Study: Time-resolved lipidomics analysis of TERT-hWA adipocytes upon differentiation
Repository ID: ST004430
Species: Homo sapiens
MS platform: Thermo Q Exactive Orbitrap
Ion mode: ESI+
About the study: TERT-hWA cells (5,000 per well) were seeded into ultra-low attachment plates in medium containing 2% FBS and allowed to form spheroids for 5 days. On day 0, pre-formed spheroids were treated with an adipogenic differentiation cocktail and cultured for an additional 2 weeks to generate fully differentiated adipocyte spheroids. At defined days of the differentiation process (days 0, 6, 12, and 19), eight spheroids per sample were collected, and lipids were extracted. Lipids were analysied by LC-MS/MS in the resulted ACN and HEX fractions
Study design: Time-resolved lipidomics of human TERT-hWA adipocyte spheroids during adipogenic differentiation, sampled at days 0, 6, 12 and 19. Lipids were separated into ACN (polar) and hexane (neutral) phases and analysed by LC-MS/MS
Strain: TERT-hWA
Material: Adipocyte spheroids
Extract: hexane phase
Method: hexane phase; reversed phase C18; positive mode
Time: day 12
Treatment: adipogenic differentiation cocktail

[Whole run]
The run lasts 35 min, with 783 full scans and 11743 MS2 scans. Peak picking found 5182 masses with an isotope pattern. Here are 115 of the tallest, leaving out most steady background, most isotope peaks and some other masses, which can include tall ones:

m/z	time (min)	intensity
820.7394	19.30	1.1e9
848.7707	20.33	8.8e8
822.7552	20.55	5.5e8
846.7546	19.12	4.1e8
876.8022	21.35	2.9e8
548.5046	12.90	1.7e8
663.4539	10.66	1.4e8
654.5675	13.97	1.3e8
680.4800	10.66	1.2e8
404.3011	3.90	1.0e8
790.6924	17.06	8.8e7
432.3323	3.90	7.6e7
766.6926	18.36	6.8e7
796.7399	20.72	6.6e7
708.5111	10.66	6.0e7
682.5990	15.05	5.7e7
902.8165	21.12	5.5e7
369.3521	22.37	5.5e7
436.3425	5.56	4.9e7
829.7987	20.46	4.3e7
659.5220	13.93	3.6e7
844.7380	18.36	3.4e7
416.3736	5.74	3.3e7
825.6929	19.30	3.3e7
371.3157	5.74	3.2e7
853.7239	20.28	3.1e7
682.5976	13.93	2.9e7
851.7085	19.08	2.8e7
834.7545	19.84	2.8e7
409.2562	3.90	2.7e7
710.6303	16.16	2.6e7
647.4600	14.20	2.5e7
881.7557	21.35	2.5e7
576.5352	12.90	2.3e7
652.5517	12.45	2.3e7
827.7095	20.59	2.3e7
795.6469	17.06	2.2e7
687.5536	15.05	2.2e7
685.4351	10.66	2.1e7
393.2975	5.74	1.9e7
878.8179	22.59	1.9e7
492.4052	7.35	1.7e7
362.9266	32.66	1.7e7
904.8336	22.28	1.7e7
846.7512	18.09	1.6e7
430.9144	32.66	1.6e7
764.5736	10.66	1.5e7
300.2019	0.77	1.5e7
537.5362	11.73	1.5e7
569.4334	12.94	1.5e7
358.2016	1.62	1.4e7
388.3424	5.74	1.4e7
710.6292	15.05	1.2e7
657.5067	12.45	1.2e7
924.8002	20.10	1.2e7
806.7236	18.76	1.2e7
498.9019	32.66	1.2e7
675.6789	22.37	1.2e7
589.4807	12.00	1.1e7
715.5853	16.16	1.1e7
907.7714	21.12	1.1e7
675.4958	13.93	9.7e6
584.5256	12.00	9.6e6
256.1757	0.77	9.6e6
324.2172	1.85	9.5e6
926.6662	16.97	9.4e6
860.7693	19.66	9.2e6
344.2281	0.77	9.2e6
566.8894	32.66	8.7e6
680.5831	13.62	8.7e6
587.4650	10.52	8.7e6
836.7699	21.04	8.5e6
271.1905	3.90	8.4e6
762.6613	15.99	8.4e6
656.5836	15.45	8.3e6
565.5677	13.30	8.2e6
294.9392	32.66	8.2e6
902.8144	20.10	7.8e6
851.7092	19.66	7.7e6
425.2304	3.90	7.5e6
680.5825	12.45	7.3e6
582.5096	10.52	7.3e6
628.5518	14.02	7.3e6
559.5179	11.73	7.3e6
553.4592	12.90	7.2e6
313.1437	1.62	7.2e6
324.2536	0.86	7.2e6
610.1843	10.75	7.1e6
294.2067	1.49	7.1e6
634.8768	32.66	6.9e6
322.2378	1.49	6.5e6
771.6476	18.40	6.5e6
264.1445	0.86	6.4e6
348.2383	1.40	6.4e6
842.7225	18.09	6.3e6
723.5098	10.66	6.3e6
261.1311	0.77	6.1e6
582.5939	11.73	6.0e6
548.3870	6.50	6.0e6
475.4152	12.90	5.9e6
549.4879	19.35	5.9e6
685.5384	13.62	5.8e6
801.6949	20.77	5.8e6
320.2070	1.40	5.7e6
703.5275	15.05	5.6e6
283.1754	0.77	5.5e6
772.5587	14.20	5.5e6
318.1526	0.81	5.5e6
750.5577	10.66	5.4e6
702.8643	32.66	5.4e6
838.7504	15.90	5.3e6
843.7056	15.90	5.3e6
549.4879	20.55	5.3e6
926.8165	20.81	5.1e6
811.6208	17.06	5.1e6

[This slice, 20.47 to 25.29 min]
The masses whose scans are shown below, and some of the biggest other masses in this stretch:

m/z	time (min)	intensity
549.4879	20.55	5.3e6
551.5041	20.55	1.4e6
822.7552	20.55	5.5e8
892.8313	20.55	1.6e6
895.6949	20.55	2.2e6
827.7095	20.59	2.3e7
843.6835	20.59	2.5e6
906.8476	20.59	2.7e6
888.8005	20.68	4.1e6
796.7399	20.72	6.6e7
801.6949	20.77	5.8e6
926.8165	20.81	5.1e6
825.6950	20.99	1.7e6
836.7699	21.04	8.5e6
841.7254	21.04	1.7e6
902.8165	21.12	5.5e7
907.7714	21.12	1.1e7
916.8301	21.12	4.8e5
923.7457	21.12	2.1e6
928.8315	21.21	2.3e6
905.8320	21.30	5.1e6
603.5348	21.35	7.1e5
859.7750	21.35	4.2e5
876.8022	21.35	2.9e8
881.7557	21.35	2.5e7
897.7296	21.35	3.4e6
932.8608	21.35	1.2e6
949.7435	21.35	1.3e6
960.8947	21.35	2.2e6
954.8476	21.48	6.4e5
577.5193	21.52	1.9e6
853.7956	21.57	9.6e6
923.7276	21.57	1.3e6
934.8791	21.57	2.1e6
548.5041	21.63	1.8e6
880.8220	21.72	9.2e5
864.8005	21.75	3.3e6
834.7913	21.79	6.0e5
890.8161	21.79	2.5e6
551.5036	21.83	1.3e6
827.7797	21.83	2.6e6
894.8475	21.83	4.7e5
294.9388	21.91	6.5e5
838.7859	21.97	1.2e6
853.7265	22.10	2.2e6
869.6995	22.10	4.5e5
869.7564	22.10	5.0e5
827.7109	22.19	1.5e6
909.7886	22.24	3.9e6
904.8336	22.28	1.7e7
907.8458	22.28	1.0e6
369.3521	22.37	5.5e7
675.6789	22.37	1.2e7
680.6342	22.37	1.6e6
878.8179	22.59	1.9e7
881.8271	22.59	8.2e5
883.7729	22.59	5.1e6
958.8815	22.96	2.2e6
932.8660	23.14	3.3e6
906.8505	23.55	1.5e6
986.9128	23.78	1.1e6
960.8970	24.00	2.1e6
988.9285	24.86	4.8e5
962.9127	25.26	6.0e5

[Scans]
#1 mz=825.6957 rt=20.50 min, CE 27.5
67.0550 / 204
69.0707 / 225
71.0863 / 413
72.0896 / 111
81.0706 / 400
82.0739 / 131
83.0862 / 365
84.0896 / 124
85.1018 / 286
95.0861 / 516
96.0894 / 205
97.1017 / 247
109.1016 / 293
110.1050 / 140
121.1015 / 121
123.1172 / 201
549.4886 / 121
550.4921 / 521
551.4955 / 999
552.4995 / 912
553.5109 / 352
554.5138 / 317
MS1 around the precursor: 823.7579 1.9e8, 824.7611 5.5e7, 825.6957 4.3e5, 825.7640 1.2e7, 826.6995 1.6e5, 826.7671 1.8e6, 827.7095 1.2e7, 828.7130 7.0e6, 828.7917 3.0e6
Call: The ion is C51H94NaO6+. This scan alone may not settle the call. The spectrum may be mixed.

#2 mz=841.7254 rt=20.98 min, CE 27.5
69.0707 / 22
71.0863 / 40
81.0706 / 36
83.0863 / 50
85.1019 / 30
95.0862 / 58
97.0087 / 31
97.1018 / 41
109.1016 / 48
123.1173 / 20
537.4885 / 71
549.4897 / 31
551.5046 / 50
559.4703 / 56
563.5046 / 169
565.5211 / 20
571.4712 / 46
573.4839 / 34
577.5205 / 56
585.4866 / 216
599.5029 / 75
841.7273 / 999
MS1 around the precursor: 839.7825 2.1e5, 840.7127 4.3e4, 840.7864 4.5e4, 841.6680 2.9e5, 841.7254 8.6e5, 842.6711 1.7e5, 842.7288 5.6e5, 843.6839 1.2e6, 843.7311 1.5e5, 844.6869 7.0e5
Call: Likely formula C52H98O6 ([M+Na]+, ion C52H98NaO6+). Class: Glycerolipids.
Assigned peaks:
  69.0707: C5H9+
  71.0863: C5H11+
  81.0706: C6H9+
  83.0863: C6H11+
  85.1019: C6H13+
  95.0862: C7H11+
  97.1018: C7H13+
  109.1016: C8H13+
  123.1173: C9H15+
  559.4703: C34H64NaO4+
  571.4712: C35H64NaO4+
  585.4866: C36H66NaO4+
  599.5029: C37H68NaO4+
  841.7273: precursor

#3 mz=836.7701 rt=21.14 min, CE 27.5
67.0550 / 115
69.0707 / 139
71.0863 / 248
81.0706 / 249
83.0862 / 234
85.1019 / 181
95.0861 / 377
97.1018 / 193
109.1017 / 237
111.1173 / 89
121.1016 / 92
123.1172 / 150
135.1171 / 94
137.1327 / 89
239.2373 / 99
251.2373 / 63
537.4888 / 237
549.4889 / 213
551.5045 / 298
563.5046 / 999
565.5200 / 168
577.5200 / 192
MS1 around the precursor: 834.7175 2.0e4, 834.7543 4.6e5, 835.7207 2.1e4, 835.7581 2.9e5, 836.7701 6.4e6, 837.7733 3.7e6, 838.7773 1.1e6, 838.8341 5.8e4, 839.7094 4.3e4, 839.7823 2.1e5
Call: Elutes with scan 2, and together they fit one molecule, C52H98O6, as [M+Na]+ there and [M+NH4]+ here. [M+NH4]+ of TG 49:1, C52H98O6 (rule-based lipid annotation). Sum composition; the individual chains are not resolved.
Assigned peaks:
  67.0550: C5H7+
  69.0707: C5H9+
  71.0863: C5H11+
  81.0706: C6H9+
  83.0862: C6H11+
  85.1019: C6H13+
  95.0861: C7H11+
  97.1018: C7H13+
  109.1017: C8H13+
  111.1173: C8H15+
  121.1016: C9H13+
  123.1172: C9H15+
  135.1171: C10H15+
  137.1327: C10H17+
  239.2373: C16H31O+
  251.2373: C17H31O+
  537.4888: C34H65O4+
  549.4889: C35H65O4+
  551.5045: C35H67O4+
  563.5046: C36H67O4+
  565.5200: C36H69O4+
  577.5200: C37H69O4+

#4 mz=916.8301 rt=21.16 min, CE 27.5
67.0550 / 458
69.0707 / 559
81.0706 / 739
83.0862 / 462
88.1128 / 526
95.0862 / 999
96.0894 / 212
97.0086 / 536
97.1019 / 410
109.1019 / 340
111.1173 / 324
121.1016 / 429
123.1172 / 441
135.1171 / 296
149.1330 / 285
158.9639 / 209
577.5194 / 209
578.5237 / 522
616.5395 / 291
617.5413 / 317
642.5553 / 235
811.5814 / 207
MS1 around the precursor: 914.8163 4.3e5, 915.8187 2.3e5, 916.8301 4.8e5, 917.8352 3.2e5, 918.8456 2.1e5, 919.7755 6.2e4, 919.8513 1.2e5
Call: Tentative composition C58H108NO6+. What was isolated is the M+2 isotope of that ion.

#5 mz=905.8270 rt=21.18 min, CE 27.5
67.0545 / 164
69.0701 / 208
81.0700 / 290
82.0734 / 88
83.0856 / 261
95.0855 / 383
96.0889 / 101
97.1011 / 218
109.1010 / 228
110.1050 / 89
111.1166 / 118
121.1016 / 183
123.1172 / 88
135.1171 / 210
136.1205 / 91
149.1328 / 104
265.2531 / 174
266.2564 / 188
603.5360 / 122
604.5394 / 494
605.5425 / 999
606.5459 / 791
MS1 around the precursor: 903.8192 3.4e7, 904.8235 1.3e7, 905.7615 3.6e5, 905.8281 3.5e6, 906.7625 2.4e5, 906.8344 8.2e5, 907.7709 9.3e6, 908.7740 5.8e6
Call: The ion is C56H109N2O6+. This ion alone may not settle the call.
Assigned peaks:
  67.0545: C5H7+
  69.0701: C5H9+
  81.0700: C6H9+
  83.0856: C6H11+
  95.0855: C7H11+
  97.1011: C7H13+
  109.1010: C8H13+
  111.1166: C8H15+
  121.1016: C9H13+
  123.1172: C9H15+
  135.1171: C10H15+
  149.1328: C11H17+
  265.2531: C18H33O+
  605.5425: C38H71NO4+•
  606.5459: C38H72NO4+

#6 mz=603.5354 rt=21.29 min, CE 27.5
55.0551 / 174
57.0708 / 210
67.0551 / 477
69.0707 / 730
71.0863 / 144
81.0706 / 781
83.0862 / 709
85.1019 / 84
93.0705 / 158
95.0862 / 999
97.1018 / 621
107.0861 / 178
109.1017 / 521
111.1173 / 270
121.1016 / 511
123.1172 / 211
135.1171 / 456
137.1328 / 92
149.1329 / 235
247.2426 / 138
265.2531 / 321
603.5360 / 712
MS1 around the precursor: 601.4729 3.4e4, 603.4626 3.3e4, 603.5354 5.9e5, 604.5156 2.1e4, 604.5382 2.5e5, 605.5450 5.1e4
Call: Comes out with scan 5, whose fragments include this mass, so it may be a piece formed before the scan. Going by this scan only: The ion is C39H71O4+. Class: Glycerolipids.
Assigned peaks:
  55.0551: C4H7+
  57.0708: C4H9+
  67.0551: C5H7+
  69.0707: C5H9+
  71.0863: C5H11+
  81.0706: C6H9+
  83.0862: C6H11+
  85.1019: C6H13+
  93.0705: C7H9+
  95.0862: C7H11+
  97.1018: C7H13+
  107.0861: C8H11+
  109.1017: C8H13+
  111.1173: C8H15+
  121.1016: C9H13+
  123.1172: C9H15+
  135.1171: C10H15+
  137.1328: C10H17+
  149.1329: C11H17+
  247.2426: C18H31+
  265.2531: C18H33O+
  603.5360: precursor

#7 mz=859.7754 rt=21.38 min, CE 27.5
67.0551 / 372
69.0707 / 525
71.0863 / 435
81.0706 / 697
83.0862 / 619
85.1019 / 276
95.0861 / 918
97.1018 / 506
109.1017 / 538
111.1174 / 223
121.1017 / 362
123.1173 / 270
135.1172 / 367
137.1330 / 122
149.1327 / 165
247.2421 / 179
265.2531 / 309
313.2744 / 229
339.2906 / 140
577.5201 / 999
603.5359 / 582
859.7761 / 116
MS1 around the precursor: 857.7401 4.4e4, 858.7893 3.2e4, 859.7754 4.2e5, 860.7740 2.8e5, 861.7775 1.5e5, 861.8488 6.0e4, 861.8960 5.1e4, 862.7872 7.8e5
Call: Likely formula C55H102O6 ([M+H]+, ion C55H103O6+).
Assigned peaks:
  67.0551: C5H7+
  69.0707: C5H9+
  71.0863: C5H11+
  81.0706: C6H9+
  83.0862: C6H11+
  85.1019: C6H13+
  95.0861: C7H11+
  97.1018: C7H13+
  109.1017: C8H13+
  111.1174: C8H15+
  121.1017: C9H13+
  123.1173: C9H15+
  135.1172: C10H15+
  137.1330: C10H17+
  149.1327: C11H17+
  247.2421: C18H31+
  265.2531: C18H33O+
  313.2744: C19H37O3+
  339.2906: C21H39O3+
  577.5201: C37H69O4+
  603.5359: C39H71O4+
  859.7761: precursor

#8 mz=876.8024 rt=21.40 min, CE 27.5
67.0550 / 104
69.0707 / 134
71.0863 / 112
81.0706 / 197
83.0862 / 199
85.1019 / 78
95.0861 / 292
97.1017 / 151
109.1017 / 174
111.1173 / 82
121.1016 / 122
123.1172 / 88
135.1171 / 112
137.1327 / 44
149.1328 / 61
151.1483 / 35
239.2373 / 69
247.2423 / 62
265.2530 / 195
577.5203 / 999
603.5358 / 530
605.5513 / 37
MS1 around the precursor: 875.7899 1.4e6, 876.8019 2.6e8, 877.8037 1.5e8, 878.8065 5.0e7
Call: Comes out with scan 7, and together they fit one molecule, C55H102O6, as [M+H]+ there and [M+NH4]+ here. [M+NH4]+ of TG 52:2, C55H102O6 (rule-based lipid annotation).
Assigned peaks:
  67.0550: C5H7+
  69.0707: C5H9+
  71.0863: C5H11+
  81.0706: C6H9+
  83.0862: C6H11+
  85.1019: C6H13+
  95.0861: C7H11+
  97.1017: C7H13+
  109.1017: C8H13+
  111.1173: C8H15+
  121.1016: C9H13+
  123.1172: C9H15+
  135.1171: C10H15+
  137.1327: C10H17+
  149.1328: C11H17+
  239.2373: C16H31O+
  247.2423: C18H31+
  265.2530: C18H33O+
  577.5203: C37H69O4+
  603.5358: C39H71O4+

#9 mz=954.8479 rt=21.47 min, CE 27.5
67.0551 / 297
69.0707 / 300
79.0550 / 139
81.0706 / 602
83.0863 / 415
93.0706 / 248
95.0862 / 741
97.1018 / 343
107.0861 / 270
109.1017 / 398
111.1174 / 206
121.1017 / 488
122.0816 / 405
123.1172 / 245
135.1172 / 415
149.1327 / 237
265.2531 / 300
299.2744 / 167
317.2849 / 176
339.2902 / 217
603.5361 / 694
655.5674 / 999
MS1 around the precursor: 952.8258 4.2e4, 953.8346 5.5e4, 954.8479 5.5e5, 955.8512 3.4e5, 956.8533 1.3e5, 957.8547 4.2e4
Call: The ion is C61H112NO6+.
Assigned peaks:
  67.0551: C5H7+
  69.0707: C5H9+
  79.0550: C6H7+
  81.0706: C6H9+
  83.0863: C6H11+
  93.0706: C7H9+
  95.0862: C7H11+
  97.1018: C7H13+
  107.0861: C8H11+
  109.1017: C8H13+
  111.1174: C8H15+
  121.1017: C9H13+
  123.1172: C9H15+
  135.1172: C10H15+
  149.1327: C11H17+
  265.2531: C18H33O+
  299.2744: C22H35+
  317.2849: C22H37O+
  339.2902: C21H39O3+
  603.5361: C39H71O4+
  655.5674: C43H75O4+

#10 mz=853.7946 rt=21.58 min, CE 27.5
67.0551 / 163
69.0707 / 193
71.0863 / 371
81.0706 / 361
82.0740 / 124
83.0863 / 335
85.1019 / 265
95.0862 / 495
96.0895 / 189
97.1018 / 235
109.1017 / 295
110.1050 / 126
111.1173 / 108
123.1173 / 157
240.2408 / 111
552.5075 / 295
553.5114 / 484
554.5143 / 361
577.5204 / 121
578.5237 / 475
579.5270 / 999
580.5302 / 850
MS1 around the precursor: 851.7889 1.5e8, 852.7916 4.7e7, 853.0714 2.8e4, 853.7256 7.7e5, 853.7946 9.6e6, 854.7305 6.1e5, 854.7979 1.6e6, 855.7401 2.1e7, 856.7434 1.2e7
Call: The ion is C52H105N2O6+. This ion alone may not settle the call.
Assigned peaks:
  67.0551: C5H7+
  69.0707: C5H9+
  71.0863: C5H11+
  81.0706: C6H9+
  83.0863: C6H11+
  85.1019: C6H13+
  95.0862: C7H11+
  97.1018: C7H13+
  109.1017: C8H13+
  111.1173: C8H15+
  123.1173: C9H15+
  554.5143: C34H68NO4+
  577.5204: C32H69N2O6+
  580.5302: C36H70NO4+

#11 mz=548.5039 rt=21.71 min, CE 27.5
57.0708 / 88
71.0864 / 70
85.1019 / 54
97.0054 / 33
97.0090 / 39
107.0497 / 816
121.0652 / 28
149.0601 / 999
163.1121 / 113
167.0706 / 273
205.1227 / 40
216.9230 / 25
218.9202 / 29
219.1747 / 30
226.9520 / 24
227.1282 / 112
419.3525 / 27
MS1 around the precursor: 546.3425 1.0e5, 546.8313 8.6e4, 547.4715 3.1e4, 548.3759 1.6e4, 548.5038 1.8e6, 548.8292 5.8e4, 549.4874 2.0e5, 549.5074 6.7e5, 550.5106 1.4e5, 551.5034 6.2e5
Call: [M+NH4]+ of C35H62O3; probably Irganox 1076, CCCCCCCCCCCCCCCCCCOC(=O)CCc1cc(C(C)(C)C)c(O)c(C(C)(C)C)c1 or a near isomer.
Assigned peaks:
  57.0708: C4H9+
  71.0864: C5H11+
  85.1019: C6H13+
  107.0497: C7H7O+
  149.0601: C9H9O2+
  163.1121: C11H15O+
  167.0706: C9H11O3+

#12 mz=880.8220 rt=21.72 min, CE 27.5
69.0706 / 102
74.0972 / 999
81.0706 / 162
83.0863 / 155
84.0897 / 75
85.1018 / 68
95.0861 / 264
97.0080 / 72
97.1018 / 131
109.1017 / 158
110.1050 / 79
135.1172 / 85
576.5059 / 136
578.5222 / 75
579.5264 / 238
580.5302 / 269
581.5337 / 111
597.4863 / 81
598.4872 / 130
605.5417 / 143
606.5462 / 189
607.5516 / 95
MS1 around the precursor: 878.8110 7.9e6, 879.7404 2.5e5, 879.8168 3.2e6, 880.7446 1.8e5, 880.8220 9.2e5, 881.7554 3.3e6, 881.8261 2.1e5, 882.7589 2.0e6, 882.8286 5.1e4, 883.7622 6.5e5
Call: By mass alone: 135.1172 C10H15+, 109.1017 C8H13+, 97.1018 C7H13+, 95.0861 C7H11+, 85.1018 C6H13+, 83.0863 C6H11+, 81.0706 C6H9+, 74.0972 C4H12N+, 69.0706 C5H9+.

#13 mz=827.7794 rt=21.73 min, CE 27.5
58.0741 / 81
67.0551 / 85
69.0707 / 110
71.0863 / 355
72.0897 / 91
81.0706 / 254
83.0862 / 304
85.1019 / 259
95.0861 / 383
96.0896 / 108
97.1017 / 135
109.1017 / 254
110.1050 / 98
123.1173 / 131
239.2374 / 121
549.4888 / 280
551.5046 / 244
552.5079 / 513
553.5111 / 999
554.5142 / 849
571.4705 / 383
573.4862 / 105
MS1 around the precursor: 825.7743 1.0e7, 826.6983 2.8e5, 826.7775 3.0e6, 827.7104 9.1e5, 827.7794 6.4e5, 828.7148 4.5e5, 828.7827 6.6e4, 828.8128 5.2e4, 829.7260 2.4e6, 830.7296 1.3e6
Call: By mass alone: 123.1173 C9H15+, 109.1017 C8H13+, 97.1017 C7H13+, 95.0861 C7H11+, 85.1019 C6H13+, 83.0862 C6H11+, 81.0706 C6H9+, 71.0863 C5H11+, 69.0707 C5H9+, 67.0551 C5H7+. The spectrum may be mixed.

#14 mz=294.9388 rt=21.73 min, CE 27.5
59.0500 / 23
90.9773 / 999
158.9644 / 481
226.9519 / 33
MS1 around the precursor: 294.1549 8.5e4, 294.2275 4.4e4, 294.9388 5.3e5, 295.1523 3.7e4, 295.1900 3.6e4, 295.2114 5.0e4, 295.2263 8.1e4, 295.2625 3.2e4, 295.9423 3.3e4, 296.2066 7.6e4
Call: Likely salt cluster ion.

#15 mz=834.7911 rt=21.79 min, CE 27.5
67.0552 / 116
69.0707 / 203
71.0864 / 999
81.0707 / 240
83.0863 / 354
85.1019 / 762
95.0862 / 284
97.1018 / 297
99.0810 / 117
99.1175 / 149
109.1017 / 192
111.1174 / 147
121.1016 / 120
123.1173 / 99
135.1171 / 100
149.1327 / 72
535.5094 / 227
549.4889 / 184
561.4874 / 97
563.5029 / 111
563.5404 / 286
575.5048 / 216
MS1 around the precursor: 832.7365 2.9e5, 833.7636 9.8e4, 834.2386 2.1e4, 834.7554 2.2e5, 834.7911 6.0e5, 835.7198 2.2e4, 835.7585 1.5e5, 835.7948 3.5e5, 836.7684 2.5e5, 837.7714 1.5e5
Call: Likely formula C53H100O5 ([M+NH4]+, ion C53H104NO5+).
Assigned peaks:
  67.0552: C5H7+
  69.0707: C5H9+
  71.0864: C5H11+
  81.0707: C6H9+
  83.0863: C6H11+
  85.1019: C6H13+
  95.0862: C7H11+
  97.1018: C7H13+
  99.0810: C6H11O+
  99.1175: C7H15+
  109.1017: C8H13+
  111.1174: C8H15+
  121.1016: C9H13+
  123.1173: C9H15+
  135.1171: C10H15+
  149.1327: C11H17+
  535.5094: C35H67O3+
  549.4889: C35H65O4+
  563.5404: C37H71O3+

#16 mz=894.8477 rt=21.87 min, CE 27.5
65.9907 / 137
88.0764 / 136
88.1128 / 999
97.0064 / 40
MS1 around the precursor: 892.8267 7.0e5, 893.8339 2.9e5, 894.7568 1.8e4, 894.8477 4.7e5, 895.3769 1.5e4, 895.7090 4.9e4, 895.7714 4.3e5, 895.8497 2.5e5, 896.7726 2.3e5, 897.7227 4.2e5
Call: The ion is C56H112NO6+.

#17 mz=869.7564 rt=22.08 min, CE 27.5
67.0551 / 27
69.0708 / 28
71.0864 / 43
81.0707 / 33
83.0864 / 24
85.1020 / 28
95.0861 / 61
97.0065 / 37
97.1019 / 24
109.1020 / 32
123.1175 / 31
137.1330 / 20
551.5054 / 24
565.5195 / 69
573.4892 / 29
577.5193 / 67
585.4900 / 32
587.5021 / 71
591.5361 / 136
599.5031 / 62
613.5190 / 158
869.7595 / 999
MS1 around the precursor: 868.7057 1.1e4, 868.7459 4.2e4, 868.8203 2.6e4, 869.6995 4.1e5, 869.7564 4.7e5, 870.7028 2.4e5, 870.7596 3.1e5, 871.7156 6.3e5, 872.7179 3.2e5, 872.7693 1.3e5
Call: Likely formula C54H102O6 ([M+Na]+, ion C54H102NaO6+). Class: Glycerolipids.
Assigned peaks:
  67.0551: C5H7+
  69.0708: C5H9+
  71.0864: C5H11+
  81.0707: C6H9+
  83.0864: C6H11+
  85.1020: C6H13+
  95.0861: C7H11+
  97.1019: C7H13+
  109.1020: C8H13+
  123.1175: C9H15+
  137.1330: C10H17+
  585.4900: C36H66NaO4+
  587.5021: C36H68NaO4+
  599.5031: C37H68NaO4+
  613.5190: C38H70NaO4+
  869.7595: precursor

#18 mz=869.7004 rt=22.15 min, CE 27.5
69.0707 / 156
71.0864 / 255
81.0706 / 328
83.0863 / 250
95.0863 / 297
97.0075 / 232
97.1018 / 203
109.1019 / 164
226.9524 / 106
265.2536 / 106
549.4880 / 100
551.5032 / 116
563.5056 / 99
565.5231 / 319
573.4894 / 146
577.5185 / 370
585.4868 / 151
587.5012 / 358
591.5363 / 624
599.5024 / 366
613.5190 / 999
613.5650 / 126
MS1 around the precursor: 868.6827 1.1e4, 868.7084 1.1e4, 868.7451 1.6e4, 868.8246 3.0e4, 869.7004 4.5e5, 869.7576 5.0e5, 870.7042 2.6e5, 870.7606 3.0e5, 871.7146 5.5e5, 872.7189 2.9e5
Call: Tentative composition C53H98KO6+.
Assigned peaks:
  69.0707: C5H9+
  71.0864: C5H11+
  81.0706: C6H9+
  83.0863: C6H11+
  95.0863: C7H11+
  97.1018: C7H13+
  109.1019: C8H13+
  265.2536: C18H33O+
  549.4880: C35H65O4+
  563.5056: C36H67O4+
  565.5231: C36H69O4+
  573.4894: C37H65O4+
  591.5363: C38H71O4+
  613.5190: C40H69O4+

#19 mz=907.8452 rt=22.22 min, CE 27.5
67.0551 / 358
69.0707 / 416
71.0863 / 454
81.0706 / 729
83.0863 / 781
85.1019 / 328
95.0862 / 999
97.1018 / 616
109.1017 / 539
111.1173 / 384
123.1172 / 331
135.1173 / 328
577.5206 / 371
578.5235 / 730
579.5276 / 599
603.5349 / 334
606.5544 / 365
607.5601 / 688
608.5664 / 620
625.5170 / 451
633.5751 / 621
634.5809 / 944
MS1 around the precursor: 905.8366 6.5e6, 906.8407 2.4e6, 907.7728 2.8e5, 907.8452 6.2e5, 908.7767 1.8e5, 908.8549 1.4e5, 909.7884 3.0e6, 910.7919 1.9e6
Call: The ion is C56H111N2O6+. This ion alone may not settle the call.
Assigned peaks:
  67.0551: C5H7+
  69.0707: C5H9+
  71.0863: C5H11+
  81.0706: C6H9+
  83.0863: C6H11+
  85.1019: C6H13+
  95.0862: C7H11+
  97.1018: C7H13+
  109.1017: C8H13+
  111.1173: C8H15+
  123.1172: C9H15+
  135.1173: C10H15+
  577.5206: C37H69O4+
  603.5349: C34H71N2O6+
  608.5664: C38H74NO4+
  625.5170: C36H69N2O6+
  633.5751: C40H75NO4+•
  634.5809: C40H76NO4+

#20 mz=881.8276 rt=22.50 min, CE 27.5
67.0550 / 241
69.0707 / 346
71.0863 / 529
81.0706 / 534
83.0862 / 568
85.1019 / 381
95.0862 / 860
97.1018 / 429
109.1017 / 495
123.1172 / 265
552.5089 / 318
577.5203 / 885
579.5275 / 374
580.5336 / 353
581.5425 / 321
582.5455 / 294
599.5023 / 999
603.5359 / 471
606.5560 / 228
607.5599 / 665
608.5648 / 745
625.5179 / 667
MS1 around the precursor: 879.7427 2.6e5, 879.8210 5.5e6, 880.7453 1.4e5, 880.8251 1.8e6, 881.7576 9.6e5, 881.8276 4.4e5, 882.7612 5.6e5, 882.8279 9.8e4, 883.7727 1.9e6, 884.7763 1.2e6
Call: The ion is C54H109N2O6+. This ion alone may not settle the call.
Assigned peaks:
  67.0550: C5H7+
  69.0707: C5H9+
  71.0863: C5H11+
  81.0706: C6H9+
  83.0862: C6H11+
  85.1019: C6H13+
  95.0862: C7H11+
  97.1018: C7H13+
  109.1017: C8H13+
  123.1172: C9H15+
  577.5203: C32H69N2O6+
  580.5336: C36H70NO4+
  582.5455: C36H72NO4+
  599.5023: C34H67N2O6+
  603.5359: C34H71N2O6+
  608.5648: C38H74NO4+

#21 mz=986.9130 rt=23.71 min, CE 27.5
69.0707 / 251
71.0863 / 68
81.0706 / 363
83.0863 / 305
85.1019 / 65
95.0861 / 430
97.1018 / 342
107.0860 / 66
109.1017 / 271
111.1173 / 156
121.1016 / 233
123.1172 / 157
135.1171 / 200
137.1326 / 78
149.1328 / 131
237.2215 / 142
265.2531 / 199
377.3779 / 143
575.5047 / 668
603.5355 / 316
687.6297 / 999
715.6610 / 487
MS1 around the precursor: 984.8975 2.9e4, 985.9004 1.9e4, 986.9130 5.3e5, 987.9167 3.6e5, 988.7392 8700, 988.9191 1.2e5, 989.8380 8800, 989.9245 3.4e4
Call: Lipid: TG 60:3 (C63H116O6, [M+NH4]+).
Assigned peaks:
  69.0707: C5H9+
  71.0863: C5H11+
  81.0706: C6H9+
  83.0863: C6H11+
  85.1019: C6H13+
  95.0861: C7H11+
  97.1018: C7H13+
  107.0860: C8H11+
  109.1017: C8H13+
  111.1173: C8H15+
  121.1016: C9H13+
  123.1172: C9H15+
  135.1171: C10H15+
  137.1326: C10H17+
  149.1328: C11H17+
  237.2215: C16H29O+
  265.2531: C18H33O+
  377.3779: C26H49O+
  575.5047: C37H67O4+
  603.5355: C39H71O4+
  687.6297: C45H83O4+
  715.6610: C47H87O4+

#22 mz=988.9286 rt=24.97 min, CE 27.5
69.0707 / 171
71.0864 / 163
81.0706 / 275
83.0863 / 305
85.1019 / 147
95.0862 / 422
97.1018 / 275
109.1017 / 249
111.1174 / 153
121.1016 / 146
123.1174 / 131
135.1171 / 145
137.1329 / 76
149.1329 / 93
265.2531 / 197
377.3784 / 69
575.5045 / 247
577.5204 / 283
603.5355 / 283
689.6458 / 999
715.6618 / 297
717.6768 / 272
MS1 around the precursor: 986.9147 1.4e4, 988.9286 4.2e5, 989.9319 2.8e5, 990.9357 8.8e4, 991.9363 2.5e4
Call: [M+NH4]+ of TG 60:2, C63H118O6 (rule-based lipid annotation).
Assigned peaks:
  69.0707: C5H9+
  71.0864: C5H11+
  81.0706: C6H9+
  83.0863: C6H11+
  85.1019: C6H13+
  95.0862: C7H11+
  97.1018: C7H13+
  109.1017: C8H13+
  111.1174: C8H15+
  121.1016: C9H13+
  123.1174: C9H15+
  135.1171: C10H15+
  137.1329: C10H17+
  149.1329: C11H17+
  265.2531: C18H33O+
  377.3784: C26H49O+
  575.5045: C37H67O4+
  577.5204: C37H69O4+
  603.5355: C39H71O4+
  689.6458: C45H85O4+
  715.6618: C47H87O4+
  717.6768: C47H89O4+

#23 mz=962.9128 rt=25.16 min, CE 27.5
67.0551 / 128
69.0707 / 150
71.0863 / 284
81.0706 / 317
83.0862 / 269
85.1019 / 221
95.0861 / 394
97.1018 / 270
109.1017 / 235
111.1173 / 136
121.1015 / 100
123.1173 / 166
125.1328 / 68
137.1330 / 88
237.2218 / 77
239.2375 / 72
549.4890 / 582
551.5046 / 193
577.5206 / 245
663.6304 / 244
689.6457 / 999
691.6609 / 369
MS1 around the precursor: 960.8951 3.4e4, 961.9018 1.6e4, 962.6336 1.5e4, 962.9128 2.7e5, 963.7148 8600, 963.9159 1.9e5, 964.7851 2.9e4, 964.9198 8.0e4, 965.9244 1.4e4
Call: Lipid: TG 58:1 (C61H116O6, [M+NH4]+). Only the total of carbons and double bonds is known.
Assigned peaks:
  67.0551: C5H7+
  69.0707: C5H9+
  71.0863: C5H11+
  81.0706: C6H9+
  83.0862: C6H11+
  85.1019: C6H13+
  95.0861: C7H11+
  97.1018: C7H13+
  109.1017: C8H13+
  111.1173: C8H15+
  121.1015: C9H13+
  123.1173: C9H15+
  125.1328: C9H17+
  137.1330: C10H17+
  237.2218: C16H29O+
  239.2375: C16H31O+
  549.4890: C35H65O4+
  551.5046: C35H67O4+
  577.5206: C37H69O4+
  663.6304: C43H83O4+
  689.6457: C45H85O4+
  691.6609: C45H87O4+

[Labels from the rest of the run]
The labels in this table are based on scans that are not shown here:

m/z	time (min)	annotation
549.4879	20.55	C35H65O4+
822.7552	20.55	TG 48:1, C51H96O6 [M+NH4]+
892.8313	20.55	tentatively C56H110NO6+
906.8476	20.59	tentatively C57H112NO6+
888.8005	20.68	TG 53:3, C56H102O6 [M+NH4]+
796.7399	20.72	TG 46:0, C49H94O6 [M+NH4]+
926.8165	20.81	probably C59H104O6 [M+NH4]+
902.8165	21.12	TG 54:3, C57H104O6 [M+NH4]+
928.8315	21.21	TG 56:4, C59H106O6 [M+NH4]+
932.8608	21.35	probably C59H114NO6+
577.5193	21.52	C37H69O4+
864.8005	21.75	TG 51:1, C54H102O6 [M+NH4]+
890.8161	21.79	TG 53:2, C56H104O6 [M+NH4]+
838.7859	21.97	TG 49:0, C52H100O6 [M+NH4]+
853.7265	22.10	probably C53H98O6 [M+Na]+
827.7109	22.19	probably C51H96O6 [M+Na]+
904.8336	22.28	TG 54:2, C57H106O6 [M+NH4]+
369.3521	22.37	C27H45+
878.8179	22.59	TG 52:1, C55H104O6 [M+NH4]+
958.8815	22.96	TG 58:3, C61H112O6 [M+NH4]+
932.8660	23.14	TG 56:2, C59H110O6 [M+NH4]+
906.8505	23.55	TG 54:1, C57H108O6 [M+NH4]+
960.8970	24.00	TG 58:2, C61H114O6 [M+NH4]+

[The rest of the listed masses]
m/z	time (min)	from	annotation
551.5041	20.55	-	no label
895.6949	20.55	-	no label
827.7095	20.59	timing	probably [M+Na]+ of the molecule that gives 822.7552 (TG 48:1)
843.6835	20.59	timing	probably [M+K]+ of the molecule that gives 822.7552 (TG 48:1)
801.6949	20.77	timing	probably [M+Na]+ of the molecule that gives 796.7399 (TG 46:0)
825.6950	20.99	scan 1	probably C51H94NaO6+ (the spectrum may be mixed)
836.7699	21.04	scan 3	TG 49:1, C52H98O6 [M+NH4]+
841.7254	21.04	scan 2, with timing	probably [M+Na]+ of the molecule that gives 836.7699 (TG 49:1)
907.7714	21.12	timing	probably [M+Na]+ of the molecule that gives 902.8165 (TG 54:3)
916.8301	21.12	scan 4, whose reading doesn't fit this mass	no label
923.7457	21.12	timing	probably [M+K]+ of the molecule that gives 902.8165 (TG 54:3)
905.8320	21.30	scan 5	probably C56H109N2O6+
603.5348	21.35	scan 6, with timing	C39H71O4+, probably an in-source fragment of the molecule that gives 876.8022 (TG 52:2)
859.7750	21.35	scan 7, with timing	probably [M+H]+ of the molecule that gives 876.8022 (TG 52:2)
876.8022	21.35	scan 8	TG 52:2, C55H102O6 [M+NH4]+
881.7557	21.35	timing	probably [M+Na]+ of the molecule that gives 876.8022 (TG 52:2)
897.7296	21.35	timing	probably [M+K]+ of the molecule that gives 876.8022 (TG 52:2)
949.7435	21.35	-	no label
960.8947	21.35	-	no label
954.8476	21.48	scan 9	C61H112NO6+
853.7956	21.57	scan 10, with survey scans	probably an isotope peak of 850.7869, and not the ion that its scan alone suggests
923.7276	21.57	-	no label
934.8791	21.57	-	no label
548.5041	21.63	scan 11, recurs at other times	likely Irganox 1076 or an isomer, C35H62O3 [M+NH4]+, usually a lab contaminant (perhaps background, or a peak's tail)
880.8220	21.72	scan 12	no label
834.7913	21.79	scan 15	probably C53H100O5 [M+NH4]+
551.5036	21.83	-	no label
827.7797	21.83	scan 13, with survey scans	probably an isotope peak of 824.7708
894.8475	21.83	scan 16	C56H112NO6+
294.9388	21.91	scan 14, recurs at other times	probably a salt cluster ion (perhaps background, or a peak's tail)
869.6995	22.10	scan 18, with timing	probably [M+K]+ of the molecule that gives 853.7265 (C53H98O6)
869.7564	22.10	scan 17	probably C54H102O6 [M+Na]+
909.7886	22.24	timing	probably [M+Na]+ of the molecule that gives 904.8336 (TG 54:2)
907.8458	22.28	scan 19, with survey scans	probably an isotope peak of 904.8336, and not the ion that its scan alone suggests
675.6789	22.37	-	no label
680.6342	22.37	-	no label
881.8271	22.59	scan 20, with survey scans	probably an isotope peak of 878.8179, and not the ion that its scan alone suggests
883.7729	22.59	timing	probably [M+Na]+ of the molecule that gives 878.8179 (TG 52:1)
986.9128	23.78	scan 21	TG 60:3, C63H116O6 [M+NH4]+
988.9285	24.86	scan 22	TG 60:2, C63H118O6 [M+NH4]+
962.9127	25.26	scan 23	TG 58:1, C61H116O6 [M+NH4]+

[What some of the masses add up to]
- At 20.55 min, 3 masses probably come from one molecule, TG 48:1 (C51H96O6): 822.7552 [M+NH4]+, 827.7095 [M+Na]+ and 843.6835 [M+K]+.
- At 20.72 min, 2 masses probably come from one molecule, TG 46:0 (C49H94O6): 796.7399 [M+NH4]+ and 801.6949 [M+Na]+.
- At 21.04 min, 2 masses probably come from one molecule, TG 49:1 (C52H98O6): 836.7699 [M+NH4]+ and 841.7254 [M+Na]+.
- At 21.12 min, 3 masses probably come from one molecule, TG 54:3 (C57H104O6): 902.8165 [M+NH4]+, 907.7714 [M+Na]+ and 923.7457 [M+K]+.
- At 21.35 min, 5 masses probably come from one molecule, TG 52:2 (C55H102O6): 876.8022 [M+NH4]+, 859.7750 [M+H]+, 881.7557 [M+Na]+, 897.7296 [M+K]+ and 603.5348 fragment.
- At 22.10 min, 2 masses probably come from one molecule, C53H98O6: 853.7265 [M+Na]+ and 869.6995 [M+K]+.
- At 22.28 min, 2 masses probably come from one molecule, TG 54:2 (C57H106O6): 904.8336 [M+NH4]+ and 909.7886 [M+Na]+.
- At 22.59 min, 2 masses probably come from one molecule, TG 52:1 (C55H104O6): 878.8179 [M+NH4]+ and 883.7729 [M+Na]+.